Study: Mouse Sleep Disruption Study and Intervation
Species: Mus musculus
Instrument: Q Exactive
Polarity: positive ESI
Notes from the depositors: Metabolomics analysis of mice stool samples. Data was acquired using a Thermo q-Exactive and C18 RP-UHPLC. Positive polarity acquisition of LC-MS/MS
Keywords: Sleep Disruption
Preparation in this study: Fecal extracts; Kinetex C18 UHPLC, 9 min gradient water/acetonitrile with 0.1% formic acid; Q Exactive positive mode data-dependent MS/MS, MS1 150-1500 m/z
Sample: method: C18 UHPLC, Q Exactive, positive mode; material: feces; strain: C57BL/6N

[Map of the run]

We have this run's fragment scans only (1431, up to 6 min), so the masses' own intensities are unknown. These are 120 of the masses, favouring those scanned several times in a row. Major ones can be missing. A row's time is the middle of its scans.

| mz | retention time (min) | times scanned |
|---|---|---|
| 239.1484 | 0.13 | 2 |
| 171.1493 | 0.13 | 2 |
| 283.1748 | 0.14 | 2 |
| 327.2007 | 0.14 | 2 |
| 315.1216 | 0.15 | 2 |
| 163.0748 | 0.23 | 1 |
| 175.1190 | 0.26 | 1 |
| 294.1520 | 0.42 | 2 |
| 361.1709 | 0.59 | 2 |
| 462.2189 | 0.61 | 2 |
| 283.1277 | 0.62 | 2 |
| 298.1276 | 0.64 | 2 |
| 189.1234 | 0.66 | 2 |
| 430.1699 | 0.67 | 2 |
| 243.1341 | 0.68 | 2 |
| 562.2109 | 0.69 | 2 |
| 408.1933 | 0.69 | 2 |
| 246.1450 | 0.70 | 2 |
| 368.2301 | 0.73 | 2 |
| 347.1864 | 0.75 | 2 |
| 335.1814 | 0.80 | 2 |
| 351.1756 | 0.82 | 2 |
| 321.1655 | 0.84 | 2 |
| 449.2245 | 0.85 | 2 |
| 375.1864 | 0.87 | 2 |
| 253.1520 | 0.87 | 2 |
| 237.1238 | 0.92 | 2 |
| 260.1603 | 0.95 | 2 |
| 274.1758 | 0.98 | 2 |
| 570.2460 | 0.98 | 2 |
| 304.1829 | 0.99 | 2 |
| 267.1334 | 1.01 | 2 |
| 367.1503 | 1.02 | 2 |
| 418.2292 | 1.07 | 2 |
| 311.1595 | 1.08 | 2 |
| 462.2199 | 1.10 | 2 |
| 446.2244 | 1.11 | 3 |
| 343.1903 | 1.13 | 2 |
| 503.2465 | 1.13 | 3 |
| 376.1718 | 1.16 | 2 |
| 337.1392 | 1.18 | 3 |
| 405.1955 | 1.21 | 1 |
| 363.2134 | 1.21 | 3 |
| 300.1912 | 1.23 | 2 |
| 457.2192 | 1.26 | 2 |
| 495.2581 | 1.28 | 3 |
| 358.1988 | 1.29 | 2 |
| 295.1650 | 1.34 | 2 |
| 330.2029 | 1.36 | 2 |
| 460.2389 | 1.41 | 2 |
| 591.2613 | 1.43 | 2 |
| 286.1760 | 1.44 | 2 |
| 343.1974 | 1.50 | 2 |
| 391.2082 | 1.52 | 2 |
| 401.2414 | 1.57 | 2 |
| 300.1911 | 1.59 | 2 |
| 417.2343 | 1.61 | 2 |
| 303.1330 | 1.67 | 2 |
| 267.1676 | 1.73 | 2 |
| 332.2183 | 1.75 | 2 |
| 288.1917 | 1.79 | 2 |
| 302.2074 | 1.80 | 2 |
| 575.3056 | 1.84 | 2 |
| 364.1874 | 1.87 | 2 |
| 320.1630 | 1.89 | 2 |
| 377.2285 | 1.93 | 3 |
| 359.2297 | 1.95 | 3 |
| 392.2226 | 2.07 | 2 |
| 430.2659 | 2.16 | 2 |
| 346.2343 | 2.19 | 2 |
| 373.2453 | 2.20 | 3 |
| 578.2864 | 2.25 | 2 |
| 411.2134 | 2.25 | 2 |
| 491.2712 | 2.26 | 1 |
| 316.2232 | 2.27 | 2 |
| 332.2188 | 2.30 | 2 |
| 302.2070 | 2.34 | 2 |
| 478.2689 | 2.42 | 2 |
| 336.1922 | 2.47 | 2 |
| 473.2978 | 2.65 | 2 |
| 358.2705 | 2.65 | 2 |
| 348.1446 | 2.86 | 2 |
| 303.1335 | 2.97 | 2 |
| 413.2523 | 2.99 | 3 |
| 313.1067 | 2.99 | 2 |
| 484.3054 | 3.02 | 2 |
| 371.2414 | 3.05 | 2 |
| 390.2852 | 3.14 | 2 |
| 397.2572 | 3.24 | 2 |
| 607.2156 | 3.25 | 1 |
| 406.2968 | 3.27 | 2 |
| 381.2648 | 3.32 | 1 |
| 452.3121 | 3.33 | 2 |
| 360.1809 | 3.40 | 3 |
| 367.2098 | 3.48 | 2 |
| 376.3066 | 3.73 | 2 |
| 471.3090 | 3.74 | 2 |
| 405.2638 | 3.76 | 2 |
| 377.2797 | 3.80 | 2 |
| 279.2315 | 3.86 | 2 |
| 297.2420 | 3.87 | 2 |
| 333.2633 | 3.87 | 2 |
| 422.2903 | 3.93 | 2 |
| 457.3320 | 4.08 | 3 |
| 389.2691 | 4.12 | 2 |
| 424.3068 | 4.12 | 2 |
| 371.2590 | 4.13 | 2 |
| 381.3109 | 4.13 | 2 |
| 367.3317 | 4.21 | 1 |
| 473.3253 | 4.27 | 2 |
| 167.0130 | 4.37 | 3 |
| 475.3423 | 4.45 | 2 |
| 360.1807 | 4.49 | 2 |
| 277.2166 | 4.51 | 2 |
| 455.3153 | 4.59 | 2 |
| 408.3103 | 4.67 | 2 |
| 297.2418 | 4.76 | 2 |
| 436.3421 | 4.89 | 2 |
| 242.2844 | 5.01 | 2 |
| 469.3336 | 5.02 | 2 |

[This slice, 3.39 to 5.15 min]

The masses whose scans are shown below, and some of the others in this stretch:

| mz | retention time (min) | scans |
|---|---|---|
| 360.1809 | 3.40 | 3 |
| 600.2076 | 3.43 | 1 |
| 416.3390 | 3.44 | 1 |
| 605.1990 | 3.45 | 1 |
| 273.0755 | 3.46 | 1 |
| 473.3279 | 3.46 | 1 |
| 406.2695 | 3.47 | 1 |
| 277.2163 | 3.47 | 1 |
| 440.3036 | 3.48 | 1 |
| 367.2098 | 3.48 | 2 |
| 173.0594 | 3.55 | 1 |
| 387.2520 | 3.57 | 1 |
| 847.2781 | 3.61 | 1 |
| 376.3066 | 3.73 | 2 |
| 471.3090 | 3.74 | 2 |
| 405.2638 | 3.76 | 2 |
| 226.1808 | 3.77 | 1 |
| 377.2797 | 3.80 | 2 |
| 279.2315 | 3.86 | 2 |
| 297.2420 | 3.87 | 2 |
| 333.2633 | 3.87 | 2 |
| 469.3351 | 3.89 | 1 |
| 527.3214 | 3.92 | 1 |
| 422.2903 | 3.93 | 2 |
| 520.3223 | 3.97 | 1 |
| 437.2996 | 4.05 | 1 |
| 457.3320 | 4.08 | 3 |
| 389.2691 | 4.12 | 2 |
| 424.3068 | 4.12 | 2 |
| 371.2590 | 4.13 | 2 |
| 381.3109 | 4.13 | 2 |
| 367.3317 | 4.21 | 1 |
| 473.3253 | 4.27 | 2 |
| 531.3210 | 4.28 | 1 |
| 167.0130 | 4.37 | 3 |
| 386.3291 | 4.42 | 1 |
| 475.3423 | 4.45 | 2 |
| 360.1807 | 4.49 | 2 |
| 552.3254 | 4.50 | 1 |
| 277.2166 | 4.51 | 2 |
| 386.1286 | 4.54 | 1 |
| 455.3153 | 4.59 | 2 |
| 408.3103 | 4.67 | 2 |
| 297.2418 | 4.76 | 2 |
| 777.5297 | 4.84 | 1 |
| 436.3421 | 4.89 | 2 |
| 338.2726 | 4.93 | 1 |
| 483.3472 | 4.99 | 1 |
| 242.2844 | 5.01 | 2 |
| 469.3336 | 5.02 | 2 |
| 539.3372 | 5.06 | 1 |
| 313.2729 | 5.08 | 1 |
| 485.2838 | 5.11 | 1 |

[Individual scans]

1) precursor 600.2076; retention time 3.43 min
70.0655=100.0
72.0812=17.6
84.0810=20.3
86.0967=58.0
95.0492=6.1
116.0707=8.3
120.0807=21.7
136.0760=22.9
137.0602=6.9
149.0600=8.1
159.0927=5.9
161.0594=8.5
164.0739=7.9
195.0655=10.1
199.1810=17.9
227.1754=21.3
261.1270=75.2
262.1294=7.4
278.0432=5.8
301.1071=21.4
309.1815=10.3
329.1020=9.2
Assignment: Tentative composition C30H34NO12+. A better scan would help confirm this.
Peak formulas, by exact mass:
- 95.0492 C6H7O+
- 137.0602 C8H9O2+
- 149.0600 C9H9O2+
- 161.0594 C10H9O2+
- 195.0655 C10H11O4+
- 261.1270 C19H17O+
- 301.1071 C17H17O5+
- 329.1020 C18H17O6+

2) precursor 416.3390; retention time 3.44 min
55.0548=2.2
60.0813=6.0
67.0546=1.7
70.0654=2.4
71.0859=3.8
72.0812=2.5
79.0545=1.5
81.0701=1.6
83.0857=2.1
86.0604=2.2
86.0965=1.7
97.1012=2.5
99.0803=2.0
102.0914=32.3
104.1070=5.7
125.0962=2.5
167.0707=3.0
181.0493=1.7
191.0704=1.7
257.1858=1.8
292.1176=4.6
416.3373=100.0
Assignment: Tentative composition C23H46NO5+. A better scan would help confirm this.
Peak formulas, by exact mass:
- 55.0548 C4H7+
- 60.0813 C3H10N+
- 67.0546 C5H7+
- 70.0654 C4H8N+
- 71.0859 C5H11+
- 72.0812 C4H10N+
- 79.0545 C6H7+
- 81.0701 C6H9+
- 83.0857 C6H11+
- 86.0604 C4H8NO+
- 86.0965 C5H12N+
- 97.1012 C7H13+
- 99.0803 C6H11O+
- 102.0914 C5H12NO+
- 104.1070 C5H14NO+
- 125.0962 C8H13O+
- 167.0707 C9H11O3+
- 416.3373 precursor

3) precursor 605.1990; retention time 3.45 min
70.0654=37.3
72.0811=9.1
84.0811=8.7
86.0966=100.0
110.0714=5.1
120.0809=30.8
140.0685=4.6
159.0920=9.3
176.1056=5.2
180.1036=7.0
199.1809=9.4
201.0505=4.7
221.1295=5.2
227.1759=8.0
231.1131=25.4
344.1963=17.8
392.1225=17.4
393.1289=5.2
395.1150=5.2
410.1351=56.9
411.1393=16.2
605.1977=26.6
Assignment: Low-mass fragments fit 86.0966 C5H12N+, 84.0811 C5H10N+, 72.0811 C4H10N+, 70.0654 C4H8N+. Possible markers: 86.0966 (leucine or isoleucine immonium), 70.0654 (proline immonium).

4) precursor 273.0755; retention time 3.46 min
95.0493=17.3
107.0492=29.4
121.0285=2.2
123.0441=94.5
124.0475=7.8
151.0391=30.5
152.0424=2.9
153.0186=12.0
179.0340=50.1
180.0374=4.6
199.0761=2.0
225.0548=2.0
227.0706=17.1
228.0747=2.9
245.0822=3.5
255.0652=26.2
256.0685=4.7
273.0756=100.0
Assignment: Tentatively BIDD:ER0071, O=C1c2c(O)cc(O)cc2OCC1c1ccc(O)cc1 (C15H12O5, [M+H]+). Class: Isoflavonoids.
Peak formulas, by exact mass:
- 95.0493 C6H7O+
- 107.0492 C7H7O+
- 123.0441 C7H7O2+
- 151.0391 C8H7O3+
- 153.0186 C7H5O4+
- 179.0340 C9H7O4+ (loss of C6H6O)
- 227.0706 C14H11O3+ (loss of CH2O2)
- 255.0652 C15H11O4+ (loss of H2O)
- 273.0756 precursor
Structure candidates for C15H12O5 [M+H]+, most likely first:
- 53% BIDD:ER0071, O=C1c2c(O)cc(O)cc2OCC1c1ccc(O)cc1
- 18% 6-Hydroxydihydrodaidzein, O=C1c2cc(O)c(O)cc2OCC1c1ccc(O)cc1
- 5% 8-Hydroxydihydrodaidzein, O=C1c2ccc(O)c(O)c2OCC1c1ccc(O)cc1
- 4% 7,8-dihydroxy-3-(4-hydroxyphenyl)-3,4-dihydrochromen-2-one, O=C1Oc2c(ccc(O)c2O)CC1c1ccc(O)cc1
- 20% none of these

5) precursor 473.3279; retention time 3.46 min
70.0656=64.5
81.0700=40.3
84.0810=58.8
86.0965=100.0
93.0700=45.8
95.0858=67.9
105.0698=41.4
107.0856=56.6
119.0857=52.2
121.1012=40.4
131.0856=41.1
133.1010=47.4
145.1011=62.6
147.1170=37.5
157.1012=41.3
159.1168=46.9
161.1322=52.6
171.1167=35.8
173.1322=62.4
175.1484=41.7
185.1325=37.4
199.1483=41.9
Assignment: Low-mass fragments fit 173.1322 C13H17+, 171.1167 C13H15+, 161.1322 C12H17+, 159.1168 C12H15+, 157.1012 C12H13+, 147.1170 C11H15+, 145.1011 C11H13+, 133.1010 C10H13+, 131.0856 C10H11+, 121.1012 C9H13+, 119.0857 C9H11+, 107.0856 C8H11+, 105.0698 C8H9+, 95.0858 C7H11+, 93.0700 C7H9+, 86.0965 C5H12N+, 84.0810 C5H10N+, 81.0700 C6H9+, 70.0656 C4H8N+. Possible markers: 86.0965 (leucine or isoleucine immonium), 84.0810 (lysine or pipecolate immonium), 70.0656 (proline immonium).

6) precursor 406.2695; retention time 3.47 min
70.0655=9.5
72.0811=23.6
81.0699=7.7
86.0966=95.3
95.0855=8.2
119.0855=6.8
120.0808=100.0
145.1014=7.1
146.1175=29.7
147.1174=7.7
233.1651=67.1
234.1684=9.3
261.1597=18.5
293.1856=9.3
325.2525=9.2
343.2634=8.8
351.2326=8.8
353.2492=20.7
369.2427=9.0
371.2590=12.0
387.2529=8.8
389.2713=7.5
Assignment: Ion C22H36N3O4+, likely [M+H]+ of C22H35N3O4; structure open.
Peak formulas, by exact mass:
- 70.0655 C4H8N+
- 72.0811 C4H10N+
- 81.0699 C6H9+
- 86.0966 C5H12N+
- 95.0855 C7H11+
- 119.0855 C9H11+
- 145.1014 C11H13+
- 146.1175 C7H16NO2+
- 147.1174 C11H15+
- 233.1651 C14H21N2O+
- 261.1597 C15H21N2O2+
- 293.1856 C16H25N2O3+
- 371.2590 C22H33N3O2+•

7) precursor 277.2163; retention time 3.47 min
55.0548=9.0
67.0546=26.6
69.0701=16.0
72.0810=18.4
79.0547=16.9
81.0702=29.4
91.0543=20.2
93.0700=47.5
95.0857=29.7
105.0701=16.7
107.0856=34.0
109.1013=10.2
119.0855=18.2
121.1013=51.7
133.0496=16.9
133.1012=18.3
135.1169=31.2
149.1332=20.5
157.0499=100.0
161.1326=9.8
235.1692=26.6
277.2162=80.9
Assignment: The ion is C18H29O2+.
Peak formulas, by exact mass:
- 55.0548 C4H7+
- 67.0546 C5H7+
- 69.0701 C5H9+
- 79.0547 C6H7+
- 81.0702 C6H9+
- 91.0543 C7H7+
- 93.0700 C7H9+
- 95.0857 C7H11+
- 105.0701 C8H9+
- 107.0856 C8H11+
- 109.1013 C8H13+
- 119.0855 C9H11+
- 121.1013 C9H13+
- 133.1012 C10H13+
- 135.1169 C10H15+
- 149.1332 C11H17+
- 161.1326 C12H17+
- 235.1692 C15H23O2+ (loss of C3H6)
- 277.2162 precursor

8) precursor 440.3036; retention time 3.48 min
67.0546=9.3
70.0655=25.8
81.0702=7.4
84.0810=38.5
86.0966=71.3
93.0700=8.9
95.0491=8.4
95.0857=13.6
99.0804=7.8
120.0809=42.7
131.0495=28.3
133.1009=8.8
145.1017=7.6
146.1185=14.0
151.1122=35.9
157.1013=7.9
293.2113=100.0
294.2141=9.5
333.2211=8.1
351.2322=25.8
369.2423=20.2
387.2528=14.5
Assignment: Tentative composition C24H42NO6+. A better scan would help confirm this.
Peak formulas, by exact mass:
- 67.0546 C5H7+
- 81.0702 C6H9+
- 93.0700 C7H9+
- 95.0491 C6H7O+
- 95.0857 C7H11+
- 99.0804 C6H11O+
- 131.0495 C9H7O+
- 133.1009 C10H13+
- 145.1017 C11H13+
- 151.1122 C10H15O+
- 157.1013 C12H13+
- 293.2113 C18H29O3+
- 351.2322 C24H31O2+
- 369.2423 C24H33O3+
- 387.2528 C24H35O4+ (loss of 2 H2O + NH3)

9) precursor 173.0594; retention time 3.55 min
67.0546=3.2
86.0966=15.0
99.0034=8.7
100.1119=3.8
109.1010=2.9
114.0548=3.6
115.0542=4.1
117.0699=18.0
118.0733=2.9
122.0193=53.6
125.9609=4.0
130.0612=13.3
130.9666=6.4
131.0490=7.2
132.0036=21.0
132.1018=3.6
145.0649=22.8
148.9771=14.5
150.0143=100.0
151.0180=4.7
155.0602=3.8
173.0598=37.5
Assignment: Neutral losses: CO to 145.0649. Low-mass fragments fit 117.0699 C9H9+.

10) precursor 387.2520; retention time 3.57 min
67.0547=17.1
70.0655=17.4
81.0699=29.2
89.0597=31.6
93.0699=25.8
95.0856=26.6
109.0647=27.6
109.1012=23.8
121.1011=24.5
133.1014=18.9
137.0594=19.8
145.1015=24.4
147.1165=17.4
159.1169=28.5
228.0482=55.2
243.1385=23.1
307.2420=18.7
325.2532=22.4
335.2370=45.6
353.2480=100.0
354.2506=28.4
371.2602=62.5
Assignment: Low-mass fragments fit 159.1169 C12H15+, 147.1165 C11H15+, 145.1015 C11H13+, 133.1014 C10H13+, 121.1011 C9H13+, 109.1012 C8H13+, 95.0856 C7H11+, 93.0699 C7H9+, 89.0597 C4H9O2+, 81.0699 C6H9+, 70.0655 C4H8N+, 67.0547 C5H7+. Possible markers: 89.0597 (polyethylene glycol unit), 70.0655 (proline immonium).

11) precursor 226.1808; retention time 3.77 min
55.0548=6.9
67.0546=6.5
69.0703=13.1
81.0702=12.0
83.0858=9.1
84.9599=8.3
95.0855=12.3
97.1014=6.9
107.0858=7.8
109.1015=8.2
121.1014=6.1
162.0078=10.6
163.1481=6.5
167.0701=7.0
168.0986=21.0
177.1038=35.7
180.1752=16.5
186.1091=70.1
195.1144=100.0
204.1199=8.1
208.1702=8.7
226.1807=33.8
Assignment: Tentative composition C13H24NO2+. Much of the strong signal is not assigned to this ion.

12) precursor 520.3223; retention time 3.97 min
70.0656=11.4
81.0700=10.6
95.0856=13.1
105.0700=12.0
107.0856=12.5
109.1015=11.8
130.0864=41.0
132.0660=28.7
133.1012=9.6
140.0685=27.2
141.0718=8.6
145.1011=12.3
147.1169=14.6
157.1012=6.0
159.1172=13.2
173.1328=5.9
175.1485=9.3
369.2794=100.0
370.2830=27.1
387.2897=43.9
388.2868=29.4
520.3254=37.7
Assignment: Tentative composition C27H47NNaO7+. This ion alone may not settle the call.
Peak formulas, by exact mass:
- 70.0656 C4H8N+
- 81.0700 C6H9+
- 95.0856 C7H11+
- 105.0700 C8H9+
- 107.0856 C8H11+
- 109.1015 C8H13+
- 130.0864 C6H12NO2+
- 132.0660 C5H10NO3+
- 133.1012 C10H13+
- 140.0685 C5H11NNaO2+
- 145.1011 C11H13+
- 147.1169 C11H15+
- 157.1012 C12H13+
- 159.1172 C12H15+
- 173.1328 C13H17+
- 175.1485 C13H19+
- 369.2794 C25H37O2+
- 388.2868 C24H38NO3+
- 520.3254 precursor

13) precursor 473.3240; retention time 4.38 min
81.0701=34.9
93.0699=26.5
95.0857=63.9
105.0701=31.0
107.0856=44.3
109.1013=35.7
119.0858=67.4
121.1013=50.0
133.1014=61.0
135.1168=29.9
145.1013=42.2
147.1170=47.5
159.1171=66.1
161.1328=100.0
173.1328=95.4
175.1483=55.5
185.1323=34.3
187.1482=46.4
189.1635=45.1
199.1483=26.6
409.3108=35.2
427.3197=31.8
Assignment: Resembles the [M+H-H2O]+ spectrum of Asiatic Acid (CC1CCC2(C(=O)O)CCC3(C)C(=CCC4C5(C)CC(O)C(O)C(C)(CO)C5CCC43C)C2C1C, m/z 471.3469); the precursor differs by +O -CH2. Ion formula C29H45O5+. The link is tentative.
Peak formulas, by exact mass:
- 81.0701 C6H9+
- 93.0699 C7H9+
- 95.0857 C7H11+
- 105.0701 C8H9+
- 107.0856 C8H11+
- 109.1013 C8H13+
- 119.0858 C9H11+
- 121.1013 C9H13+
- 133.1014 C10H13+
- 135.1168 C10H15+
- 145.1013 C11H13+
- 147.1170 C11H15+
- 159.1171 C12H15+
- 161.1328 C12H17+
- 173.1328 C13H17+
- 175.1483 C13H19+
- 187.1482 C14H19+
- 189.1635 C14H21+
- 199.1483 C15H19+
- 409.3108 C28H41O2+ (loss of CH2O2 + H2O)
- 427.3197 C28H43O3+ (loss of CH2O2)

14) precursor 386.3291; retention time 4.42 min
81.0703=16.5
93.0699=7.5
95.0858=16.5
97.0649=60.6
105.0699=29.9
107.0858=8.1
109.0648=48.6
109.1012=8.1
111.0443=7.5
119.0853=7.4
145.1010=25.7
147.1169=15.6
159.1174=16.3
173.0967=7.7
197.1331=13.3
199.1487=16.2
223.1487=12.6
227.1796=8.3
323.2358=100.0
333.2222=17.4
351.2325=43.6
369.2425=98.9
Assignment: Tentative composition C22H44NO4+. Much of the strong signal is not assigned to this ion.

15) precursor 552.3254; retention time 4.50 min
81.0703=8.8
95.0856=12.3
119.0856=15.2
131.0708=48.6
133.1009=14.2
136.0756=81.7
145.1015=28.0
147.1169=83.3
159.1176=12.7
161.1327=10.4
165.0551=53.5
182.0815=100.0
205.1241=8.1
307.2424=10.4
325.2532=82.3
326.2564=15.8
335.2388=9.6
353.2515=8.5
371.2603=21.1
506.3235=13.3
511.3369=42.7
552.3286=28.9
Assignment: Formula candidates: C32H46N3O3S+, score 0.11; C28H46N3O8+, score 0.10. Low-mass fragments fit 161.1327 C12H17+, 159.1176 C12H15+, 147.1169 C11H15+, 145.1015 C11H13+, 133.1009 C10H13+, 131.0708 C6H11O3+, 119.0856 C9H11+, 95.0856 C7H11+, 81.0703 C6H9+.

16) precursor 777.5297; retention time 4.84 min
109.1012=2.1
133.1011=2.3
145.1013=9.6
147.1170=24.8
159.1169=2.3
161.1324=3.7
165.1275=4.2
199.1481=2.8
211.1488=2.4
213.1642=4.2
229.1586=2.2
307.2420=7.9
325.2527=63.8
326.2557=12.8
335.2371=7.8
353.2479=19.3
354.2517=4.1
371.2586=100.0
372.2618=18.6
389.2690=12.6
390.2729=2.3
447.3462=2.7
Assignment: Tentative composition C48H73O8+.
Peak formulas, by exact mass:
- 145.1013 C11H13+
- 147.1170 C11H15+
- 165.1275 C11H17O+
- 213.1642 C16H21+
- 307.2420 C23H31+
- 325.2527 C23H33O+
- 335.2371 C24H31O+
- 353.2479 C24H33O2+
- 371.2586 C24H35O3+
- 389.2690 C24H37O4+

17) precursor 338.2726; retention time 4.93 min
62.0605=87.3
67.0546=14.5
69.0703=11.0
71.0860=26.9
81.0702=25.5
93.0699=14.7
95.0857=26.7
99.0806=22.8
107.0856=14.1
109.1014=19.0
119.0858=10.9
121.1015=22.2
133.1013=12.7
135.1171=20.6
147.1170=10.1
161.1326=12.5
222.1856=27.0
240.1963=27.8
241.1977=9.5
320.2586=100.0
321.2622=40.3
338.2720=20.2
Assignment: Low-mass fragments fit 135.1171 C10H15+, 133.1013 C10H13+, 121.1015 C9H13+, 119.0858 C9H11+, 109.1014 C8H13+, 107.0856 C8H11+, 95.0857 C7H11+, 93.0699 C7H9+, 81.0702 C6H9+, 71.0860 C5H11+, 69.0703 C5H9+, 67.0546 C5H7+, 62.0605 C2H8NO+.

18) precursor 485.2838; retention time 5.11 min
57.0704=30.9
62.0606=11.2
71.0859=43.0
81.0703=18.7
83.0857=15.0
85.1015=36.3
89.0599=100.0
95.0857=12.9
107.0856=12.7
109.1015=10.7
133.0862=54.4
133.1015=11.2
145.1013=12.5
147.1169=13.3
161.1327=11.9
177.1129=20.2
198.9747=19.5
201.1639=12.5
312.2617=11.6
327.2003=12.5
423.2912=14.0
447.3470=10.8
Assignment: Tentative composition C22H42N2NaO8+. This ion alone may not settle the call.
Peak formulas, by exact mass:
- 57.0704 C4H9+
- 62.0606 C2H8NO+
- 71.0859 C5H11+
- 81.0703 C6H9+
- 83.0857 C6H11+
- 85.1015 C6H13+
- 89.0599 C4H9O2+
- 95.0857 C7H11+
- 107.0856 C8H11+
- 109.1015 C8H13+
- 133.0862 C6H13O3+
- 133.1015 C10H13+
- 145.1013 C11H13+
- 147.1169 C11H15+
- 161.1327 C12H17+
- 177.1129 C8H17O4+
- 201.1639 C15H21+
- 327.2003 C14H31O8+

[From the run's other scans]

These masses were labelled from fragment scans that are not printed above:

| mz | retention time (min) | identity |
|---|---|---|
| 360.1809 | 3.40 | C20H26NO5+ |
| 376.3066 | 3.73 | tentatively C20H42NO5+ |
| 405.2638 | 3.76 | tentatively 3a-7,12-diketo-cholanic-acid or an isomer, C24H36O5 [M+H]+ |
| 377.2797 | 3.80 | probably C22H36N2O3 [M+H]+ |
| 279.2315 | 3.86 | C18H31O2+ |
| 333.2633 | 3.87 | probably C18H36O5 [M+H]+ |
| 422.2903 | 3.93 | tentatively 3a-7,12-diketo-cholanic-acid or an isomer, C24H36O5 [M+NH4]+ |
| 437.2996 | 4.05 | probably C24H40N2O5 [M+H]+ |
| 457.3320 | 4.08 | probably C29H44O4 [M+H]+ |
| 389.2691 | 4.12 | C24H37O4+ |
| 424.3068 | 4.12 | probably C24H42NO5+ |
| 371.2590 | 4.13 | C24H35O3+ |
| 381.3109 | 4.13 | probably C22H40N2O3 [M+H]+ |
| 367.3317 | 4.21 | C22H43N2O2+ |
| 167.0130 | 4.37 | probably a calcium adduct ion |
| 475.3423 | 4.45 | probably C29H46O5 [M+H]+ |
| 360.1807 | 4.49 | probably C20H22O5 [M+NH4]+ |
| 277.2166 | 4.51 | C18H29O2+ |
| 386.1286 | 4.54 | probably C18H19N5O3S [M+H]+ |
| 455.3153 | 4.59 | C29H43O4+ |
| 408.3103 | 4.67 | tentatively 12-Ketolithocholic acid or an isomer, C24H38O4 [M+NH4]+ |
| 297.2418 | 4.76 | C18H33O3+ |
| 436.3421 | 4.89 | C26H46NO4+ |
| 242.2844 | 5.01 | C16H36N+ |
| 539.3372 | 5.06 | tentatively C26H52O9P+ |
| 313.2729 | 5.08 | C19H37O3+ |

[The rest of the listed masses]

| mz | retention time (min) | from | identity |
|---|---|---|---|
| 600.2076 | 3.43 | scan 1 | tentatively C30H34NO12+ |
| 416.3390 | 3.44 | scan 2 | tentatively C23H46NO5+ |
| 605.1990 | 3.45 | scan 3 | unassigned |
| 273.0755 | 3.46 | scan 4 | tentatively BIDD:ER0071, C15H12O5 [M+H]+ |
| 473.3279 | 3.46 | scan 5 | unassigned |
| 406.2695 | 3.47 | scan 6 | probably C22H35N3O4 [M+H]+ |
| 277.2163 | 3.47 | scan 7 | C18H29O2+ |
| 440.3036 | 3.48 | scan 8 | tentatively C24H42NO6+ |
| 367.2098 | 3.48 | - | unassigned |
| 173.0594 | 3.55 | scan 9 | unassigned |
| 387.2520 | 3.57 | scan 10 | unassigned |
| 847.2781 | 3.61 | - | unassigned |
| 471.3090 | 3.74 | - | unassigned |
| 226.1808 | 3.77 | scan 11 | tentatively C13H24NO2+ (the spectrum may be mixed) |
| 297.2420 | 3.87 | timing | probably [M+H-2H2O]+ of the molecule that gives 333.2633 (C18H36O5) |
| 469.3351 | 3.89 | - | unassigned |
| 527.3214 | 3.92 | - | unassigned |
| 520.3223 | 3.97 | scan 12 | tentatively C27H47NNaO7+ |
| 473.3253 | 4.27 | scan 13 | C29H45O5+ |
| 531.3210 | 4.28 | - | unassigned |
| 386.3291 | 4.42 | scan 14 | tentatively C22H44NO4+ (the spectrum may be mixed) |
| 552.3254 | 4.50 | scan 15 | unassigned |
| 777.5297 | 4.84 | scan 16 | tentatively C48H73O8+ |
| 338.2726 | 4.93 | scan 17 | unassigned |
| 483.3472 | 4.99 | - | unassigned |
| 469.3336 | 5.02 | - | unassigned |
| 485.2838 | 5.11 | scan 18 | tentatively C22H42N2NaO8+ |

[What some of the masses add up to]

- At 3.87 min, 2 masses probably come from one molecule, C18H36O5: 333.2633 [M+H]+ and 297.2420 [M+H-2H2O]+.